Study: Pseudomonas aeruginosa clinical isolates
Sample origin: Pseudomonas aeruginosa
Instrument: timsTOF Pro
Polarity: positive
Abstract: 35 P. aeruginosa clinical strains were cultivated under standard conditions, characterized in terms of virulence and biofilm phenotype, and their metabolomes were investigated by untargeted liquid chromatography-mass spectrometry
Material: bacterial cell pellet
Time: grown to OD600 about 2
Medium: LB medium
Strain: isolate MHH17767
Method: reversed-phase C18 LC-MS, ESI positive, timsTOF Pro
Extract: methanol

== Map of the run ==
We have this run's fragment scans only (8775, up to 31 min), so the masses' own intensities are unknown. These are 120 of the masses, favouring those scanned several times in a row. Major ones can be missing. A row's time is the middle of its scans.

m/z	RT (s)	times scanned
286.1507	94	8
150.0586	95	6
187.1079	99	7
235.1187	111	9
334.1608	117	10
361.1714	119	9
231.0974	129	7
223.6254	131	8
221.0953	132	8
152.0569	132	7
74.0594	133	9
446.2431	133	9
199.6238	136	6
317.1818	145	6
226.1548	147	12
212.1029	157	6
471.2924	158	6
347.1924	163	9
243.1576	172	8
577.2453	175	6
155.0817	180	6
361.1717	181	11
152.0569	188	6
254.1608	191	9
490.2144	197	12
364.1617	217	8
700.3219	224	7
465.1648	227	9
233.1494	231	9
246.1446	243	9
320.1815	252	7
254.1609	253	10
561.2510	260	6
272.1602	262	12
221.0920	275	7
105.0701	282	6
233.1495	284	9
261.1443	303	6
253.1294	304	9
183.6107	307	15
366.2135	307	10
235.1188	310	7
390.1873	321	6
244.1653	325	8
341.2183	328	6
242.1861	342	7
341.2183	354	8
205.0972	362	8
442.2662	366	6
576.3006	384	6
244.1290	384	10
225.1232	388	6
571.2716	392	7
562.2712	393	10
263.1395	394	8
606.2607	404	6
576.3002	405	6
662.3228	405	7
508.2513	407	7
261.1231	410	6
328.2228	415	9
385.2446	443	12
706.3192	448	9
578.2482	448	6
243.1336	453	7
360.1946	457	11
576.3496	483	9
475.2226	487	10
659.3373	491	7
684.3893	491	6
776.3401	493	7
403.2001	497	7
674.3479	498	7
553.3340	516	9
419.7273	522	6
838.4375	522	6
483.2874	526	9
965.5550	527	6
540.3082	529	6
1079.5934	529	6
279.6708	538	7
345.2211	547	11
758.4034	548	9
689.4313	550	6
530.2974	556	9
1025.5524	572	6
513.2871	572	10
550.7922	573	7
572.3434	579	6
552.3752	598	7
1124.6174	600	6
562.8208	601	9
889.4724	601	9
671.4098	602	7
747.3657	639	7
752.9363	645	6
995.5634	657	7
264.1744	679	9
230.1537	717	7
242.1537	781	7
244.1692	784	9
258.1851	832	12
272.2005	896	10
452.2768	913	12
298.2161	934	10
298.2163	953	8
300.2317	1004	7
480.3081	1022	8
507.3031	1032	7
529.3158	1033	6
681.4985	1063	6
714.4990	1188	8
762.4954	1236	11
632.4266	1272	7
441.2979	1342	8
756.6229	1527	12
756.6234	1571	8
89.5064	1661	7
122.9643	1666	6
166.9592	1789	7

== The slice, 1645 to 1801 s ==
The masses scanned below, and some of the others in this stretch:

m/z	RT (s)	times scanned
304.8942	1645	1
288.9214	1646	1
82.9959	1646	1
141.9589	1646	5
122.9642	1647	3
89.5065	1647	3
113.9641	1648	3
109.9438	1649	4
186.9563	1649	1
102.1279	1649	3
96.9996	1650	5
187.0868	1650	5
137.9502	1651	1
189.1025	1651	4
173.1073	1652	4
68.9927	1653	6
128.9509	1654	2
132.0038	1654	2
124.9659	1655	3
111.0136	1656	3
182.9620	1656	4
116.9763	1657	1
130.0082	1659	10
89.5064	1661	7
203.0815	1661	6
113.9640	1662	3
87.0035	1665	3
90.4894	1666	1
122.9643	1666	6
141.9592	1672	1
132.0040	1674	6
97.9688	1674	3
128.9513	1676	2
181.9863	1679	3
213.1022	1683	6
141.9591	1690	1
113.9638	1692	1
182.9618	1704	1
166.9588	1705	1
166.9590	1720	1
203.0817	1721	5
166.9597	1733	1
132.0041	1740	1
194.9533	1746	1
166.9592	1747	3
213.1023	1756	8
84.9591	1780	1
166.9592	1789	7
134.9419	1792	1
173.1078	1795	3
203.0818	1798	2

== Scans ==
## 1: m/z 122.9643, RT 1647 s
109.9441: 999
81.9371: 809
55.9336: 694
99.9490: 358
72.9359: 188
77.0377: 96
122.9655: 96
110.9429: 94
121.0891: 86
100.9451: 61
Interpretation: Likely inorganic or metal-containing ion.

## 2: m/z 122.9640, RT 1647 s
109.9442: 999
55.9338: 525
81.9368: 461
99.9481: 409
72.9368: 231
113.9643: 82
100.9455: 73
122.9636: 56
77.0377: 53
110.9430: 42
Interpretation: Likely inorganic or metal-containing ion.

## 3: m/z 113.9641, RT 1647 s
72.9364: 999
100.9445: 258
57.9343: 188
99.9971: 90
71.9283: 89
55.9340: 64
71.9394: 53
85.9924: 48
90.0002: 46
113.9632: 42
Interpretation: Likely inorganic or metal-containing ion.

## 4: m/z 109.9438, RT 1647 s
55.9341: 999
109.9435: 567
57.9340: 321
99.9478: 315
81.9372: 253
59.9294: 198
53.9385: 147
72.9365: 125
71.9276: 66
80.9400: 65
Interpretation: Likely inorganic or metal-containing ion.

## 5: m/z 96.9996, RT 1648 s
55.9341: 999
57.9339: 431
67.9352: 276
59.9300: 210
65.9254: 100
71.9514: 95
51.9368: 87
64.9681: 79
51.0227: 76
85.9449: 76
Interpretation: Likely inorganic or metal-containing ion.

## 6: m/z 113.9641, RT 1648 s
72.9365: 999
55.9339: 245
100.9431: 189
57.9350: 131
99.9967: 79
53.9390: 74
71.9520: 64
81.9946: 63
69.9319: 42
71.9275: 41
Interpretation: Likely inorganic or metal-containing ion.

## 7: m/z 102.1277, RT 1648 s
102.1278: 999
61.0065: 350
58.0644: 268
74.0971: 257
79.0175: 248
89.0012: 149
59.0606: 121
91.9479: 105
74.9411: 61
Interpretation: Likely formula C6H15N ([M+H]+, ion C6H16N+).

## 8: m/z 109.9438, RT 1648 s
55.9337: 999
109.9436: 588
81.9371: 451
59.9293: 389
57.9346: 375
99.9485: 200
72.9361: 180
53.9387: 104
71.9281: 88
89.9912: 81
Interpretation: Likely inorganic or metal-containing ion.

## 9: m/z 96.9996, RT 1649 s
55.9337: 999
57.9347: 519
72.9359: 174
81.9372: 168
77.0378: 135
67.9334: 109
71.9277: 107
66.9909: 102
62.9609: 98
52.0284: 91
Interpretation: Likely inorganic or metal-containing ion.

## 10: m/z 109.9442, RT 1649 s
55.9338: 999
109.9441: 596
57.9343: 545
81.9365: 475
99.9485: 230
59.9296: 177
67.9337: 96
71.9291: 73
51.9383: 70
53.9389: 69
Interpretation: Likely inorganic or metal-containing ion.

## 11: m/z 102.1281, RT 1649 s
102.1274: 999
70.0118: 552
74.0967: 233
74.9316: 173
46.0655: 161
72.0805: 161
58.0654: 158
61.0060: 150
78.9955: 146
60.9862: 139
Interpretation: Likely formula C6H15N ([M+H]+, ion C6H16N+).

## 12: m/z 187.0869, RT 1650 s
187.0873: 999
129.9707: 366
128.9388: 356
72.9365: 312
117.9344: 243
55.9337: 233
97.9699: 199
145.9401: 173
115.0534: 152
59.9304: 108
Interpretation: Low-mass fragments fit 115.0534 C9H7+.

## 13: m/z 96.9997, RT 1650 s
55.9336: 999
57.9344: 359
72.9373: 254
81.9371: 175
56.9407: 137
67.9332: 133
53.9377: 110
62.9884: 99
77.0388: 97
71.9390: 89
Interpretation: Likely inorganic or metal-containing ion.

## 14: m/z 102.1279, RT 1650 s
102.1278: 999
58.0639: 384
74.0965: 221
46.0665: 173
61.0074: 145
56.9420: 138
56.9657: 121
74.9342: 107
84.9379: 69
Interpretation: Ion formula C6H16N+; adduct and structure open. This scan alone may not settle the call.

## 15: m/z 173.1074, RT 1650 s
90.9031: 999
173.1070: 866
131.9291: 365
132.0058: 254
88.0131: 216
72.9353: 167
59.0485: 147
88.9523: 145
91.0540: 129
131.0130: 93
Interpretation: Ion formula probably C11H13N2+. This scan alone may not settle the call. Some main peaks are unassigned, so the spectrum may be mixed.

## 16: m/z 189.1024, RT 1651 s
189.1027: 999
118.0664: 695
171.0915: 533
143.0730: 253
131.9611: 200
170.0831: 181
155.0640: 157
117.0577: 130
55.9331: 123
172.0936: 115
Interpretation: Likely formula C11H12N2O ([M+H]+, ion C11H13N2O+).

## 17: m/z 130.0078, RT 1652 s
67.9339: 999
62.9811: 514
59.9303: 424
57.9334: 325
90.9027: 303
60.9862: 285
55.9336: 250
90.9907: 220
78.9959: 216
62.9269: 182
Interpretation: Likely inorganic or metal-containing ion.

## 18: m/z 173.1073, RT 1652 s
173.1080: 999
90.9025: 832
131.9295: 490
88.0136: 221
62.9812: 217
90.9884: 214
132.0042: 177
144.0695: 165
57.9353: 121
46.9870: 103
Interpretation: Ion formula probably C11H13N2+. Some main peaks are unassigned, so the spectrum may be mixed.

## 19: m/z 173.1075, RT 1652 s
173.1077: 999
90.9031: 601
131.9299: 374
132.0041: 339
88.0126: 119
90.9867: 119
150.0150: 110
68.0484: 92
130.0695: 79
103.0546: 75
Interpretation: Ion formula probably C11H13N2+. This scan alone may not settle the call. Some main peaks are unassigned, so the spectrum may be mixed.

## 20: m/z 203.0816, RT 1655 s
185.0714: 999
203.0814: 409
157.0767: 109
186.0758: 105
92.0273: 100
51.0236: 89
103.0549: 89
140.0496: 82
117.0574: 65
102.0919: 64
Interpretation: Likely formula C11H10N2O2 ([M+H]+, ion C11H11N2O2+).
Peak assignments: 203.0814 = C11H11N2O2+ (precursor); 185.0714 = C11H9N2O+ (H2O lost); 157.0767 = C10H9N2+ (CH2O2 lost); 140.0496 = C10H6N+ (CH5NO2 lost); 103.0549 = C8H7+; 51.0236 = C4H3+
Candidates for C11H10N2O2 [M+H]+, with the chance of each: Vasicinone, O=c1c2ccccc2nc2n1CCC2O, p=35%; not listed, p=65%

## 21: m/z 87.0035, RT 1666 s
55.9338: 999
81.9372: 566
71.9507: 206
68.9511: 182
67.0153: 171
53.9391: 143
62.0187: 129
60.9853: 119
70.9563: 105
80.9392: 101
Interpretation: Likely inorganic or metal-containing ion.

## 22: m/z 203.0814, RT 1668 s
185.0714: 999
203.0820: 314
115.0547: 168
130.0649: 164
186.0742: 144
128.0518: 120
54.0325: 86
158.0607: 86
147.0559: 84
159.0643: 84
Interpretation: [M+H]+ of C11H10N2O2. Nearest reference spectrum Vasicinone, O=c1c2ccccc2nc2n1CCC2O; the fit is partial, so an isomer is as likely.
Peak assignments: 203.0820 = C11H11N2O2+ (precursor); 185.0714 = C11H9N2O+ (H2O lost); 158.0607 = C10H8NO+ (CH3NO lost); 147.0559 = C8H7N2O+ (C3H4O lost); 130.0649 = C9H8N+ (C2H3NO2 lost); 115.0547 = C9H7+ (C2H4N2O2 lost)

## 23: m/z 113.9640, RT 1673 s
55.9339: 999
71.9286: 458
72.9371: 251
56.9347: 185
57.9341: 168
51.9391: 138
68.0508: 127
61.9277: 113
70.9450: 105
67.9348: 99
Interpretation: Likely inorganic or metal-containing ion.

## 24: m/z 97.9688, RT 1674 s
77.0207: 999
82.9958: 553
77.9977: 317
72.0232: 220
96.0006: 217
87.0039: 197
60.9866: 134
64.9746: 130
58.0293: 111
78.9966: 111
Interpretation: Unknown.

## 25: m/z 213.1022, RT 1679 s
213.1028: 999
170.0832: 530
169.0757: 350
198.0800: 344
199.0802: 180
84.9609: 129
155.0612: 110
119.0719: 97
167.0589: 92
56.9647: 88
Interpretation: Likely formula C13H12N2O ([M+H]+, ion C13H13N2O+).
Peak assignments: 213.1028 = C13H13N2O+ (precursor); 198.0800 = C12H10N2O+•; 170.0832 = C11H10N2+•; 169.0757 = C11H9N2+ (C2H4O lost); 155.0612 = C10H7N2+ (C3H6O lost)
Candidates for C13H12N2O [M+H]+, with the chance of each: Harmine, COc1ccc2c(c1)[nH]c1c(C)nccc12, p=35%; 6-Methoxyharman, COc1ccc2[nH]c3c(C)nccc3c2c1, p=8%; not listed, p=57%

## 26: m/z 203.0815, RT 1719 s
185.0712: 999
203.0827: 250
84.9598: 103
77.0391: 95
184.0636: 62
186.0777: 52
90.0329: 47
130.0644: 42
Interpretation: Level 3: C11H10N2O2 | [M+H]+ | Vasicinone or isomer | O=c1c2ccccc2nc2n1CCC2O.
Peak assignments: 203.0827 = C11H11N2O2+ (precursor); 185.0712 = C11H9N2O+ (H2O lost); 130.0644 = C9H8N+ (C2H3NO2 lost)

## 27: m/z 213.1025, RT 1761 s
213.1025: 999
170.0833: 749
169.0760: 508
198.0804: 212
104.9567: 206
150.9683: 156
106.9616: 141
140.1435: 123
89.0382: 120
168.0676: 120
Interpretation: Likely formula C13H12N2O ([M+H]+, ion C13H13N2O+).
Peak assignments: 213.1025 = C13H13N2O+ (precursor); 170.0833 = C11H10N2+•; 169.0760 = C11H9N2+ (C2H4O lost); 168.0676 = C11H8N2+•; 89.0382 = C7H5+
Candidates for C13H12N2O [M+H]+, with the chance of each: Harmine, COc1ccc2c(c1)[nH]c1c(C)nccc12, p=35%; 6-Methoxyharman, COc1ccc2[nH]c3c(C)nccc3c2c1, p=15%; 7-methoxy-1-methyl-2H-pyrido[3,4-b]indole, COc1ccc2c3cc[nH]c(C)c-3nc2c1, p=7%; not listed, p=43%

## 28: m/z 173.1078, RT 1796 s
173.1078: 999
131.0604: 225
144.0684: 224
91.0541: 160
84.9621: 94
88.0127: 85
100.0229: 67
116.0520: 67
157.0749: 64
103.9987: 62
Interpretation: Ion formula C11H13N2+; adduct and structure open.
Peak assignments: 173.1078 = C11H13N2+ (precursor); 144.0684 = C9H8N2+•; 131.0604 = C8H7N2+ (C3H6 lost); 91.0541 = C7H7+ (C4H6N2 lost)

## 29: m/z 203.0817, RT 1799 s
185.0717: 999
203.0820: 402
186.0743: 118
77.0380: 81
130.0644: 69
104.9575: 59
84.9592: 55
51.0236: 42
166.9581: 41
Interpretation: Vasicinone, O=c1c2ccccc2nc2n1CCC2O or a close isomer (C11H10N2O2, [M+H]+).
Peak assignments: 203.0820 = C11H11N2O2+ (precursor); 185.0717 = C11H9N2O+ (H2O lost); 130.0644 = C9H8N+ (C2H3NO2 lost); 77.0380 = C6H5+; 51.0236 = C4H3+
Candidates for C11H10N2O2 [M+H]+, with the chance of each: Vasicinone, O=c1c2ccccc2nc2n1CCC2O, p=42%; not listed, p=58%

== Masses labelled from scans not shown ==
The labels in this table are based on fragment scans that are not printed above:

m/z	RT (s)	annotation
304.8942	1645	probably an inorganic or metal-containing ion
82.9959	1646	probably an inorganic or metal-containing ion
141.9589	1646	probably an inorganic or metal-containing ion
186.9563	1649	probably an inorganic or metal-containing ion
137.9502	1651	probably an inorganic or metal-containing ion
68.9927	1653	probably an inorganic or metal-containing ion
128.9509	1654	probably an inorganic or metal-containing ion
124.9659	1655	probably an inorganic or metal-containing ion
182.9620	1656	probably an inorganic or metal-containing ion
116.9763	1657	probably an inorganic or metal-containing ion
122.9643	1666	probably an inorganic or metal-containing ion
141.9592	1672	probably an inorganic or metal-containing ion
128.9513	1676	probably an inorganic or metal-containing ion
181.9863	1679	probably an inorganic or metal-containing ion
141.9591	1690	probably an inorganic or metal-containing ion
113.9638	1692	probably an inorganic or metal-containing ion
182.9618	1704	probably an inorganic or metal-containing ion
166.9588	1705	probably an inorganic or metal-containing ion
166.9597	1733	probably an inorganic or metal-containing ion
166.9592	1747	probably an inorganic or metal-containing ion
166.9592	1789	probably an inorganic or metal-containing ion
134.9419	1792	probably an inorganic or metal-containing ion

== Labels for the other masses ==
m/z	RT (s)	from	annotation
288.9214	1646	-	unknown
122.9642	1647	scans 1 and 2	probably an inorganic or metal-containing ion
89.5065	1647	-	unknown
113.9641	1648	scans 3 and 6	probably an inorganic or metal-containing ion
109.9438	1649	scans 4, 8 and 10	probably an inorganic or metal-containing ion
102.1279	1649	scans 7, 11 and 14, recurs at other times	probably C6H15N [M+H]+ (perhaps background, or a peak's tail)
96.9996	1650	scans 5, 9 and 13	probably an inorganic or metal-containing ion
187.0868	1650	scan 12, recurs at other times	unknown (perhaps background, or a peak's tail)
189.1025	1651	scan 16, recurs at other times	probably C11H12N2O [M+H]+ (perhaps background, or a peak's tail)
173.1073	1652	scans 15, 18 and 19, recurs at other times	tentatively C11H13N2+ (the spectrum may be mixed) (perhaps background, or a peak's tail)
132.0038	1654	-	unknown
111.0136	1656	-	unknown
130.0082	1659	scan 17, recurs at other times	probably an inorganic or metal-containing ion (perhaps background, or a peak's tail)
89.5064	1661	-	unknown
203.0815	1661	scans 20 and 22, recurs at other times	tentatively Vasicinone or an isomer, C11H10N2O2 [M+H]+ (perhaps background, or a peak's tail)
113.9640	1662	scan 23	probably an inorganic or metal-containing ion
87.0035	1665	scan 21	probably an inorganic or metal-containing ion
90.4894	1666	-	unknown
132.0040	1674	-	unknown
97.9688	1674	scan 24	unknown
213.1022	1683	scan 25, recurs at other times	probably C13H12N2O [M+H]+ (perhaps background, or a peak's tail)
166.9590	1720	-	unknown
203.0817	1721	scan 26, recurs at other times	tentatively Vasicinone or an isomer, C11H10N2O2 [M+H]+ (perhaps background, or a peak's tail)
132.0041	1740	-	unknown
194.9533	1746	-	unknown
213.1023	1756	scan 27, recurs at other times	probably C13H12N2O [M+H]+ (perhaps background, or a peak's tail)
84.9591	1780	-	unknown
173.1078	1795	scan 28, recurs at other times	C11H13N2+ (perhaps background, or a peak's tail)
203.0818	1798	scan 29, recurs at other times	Vasicinone or an isomer, C11H10N2O2 [M+H]+ (perhaps background, or a peak's tail)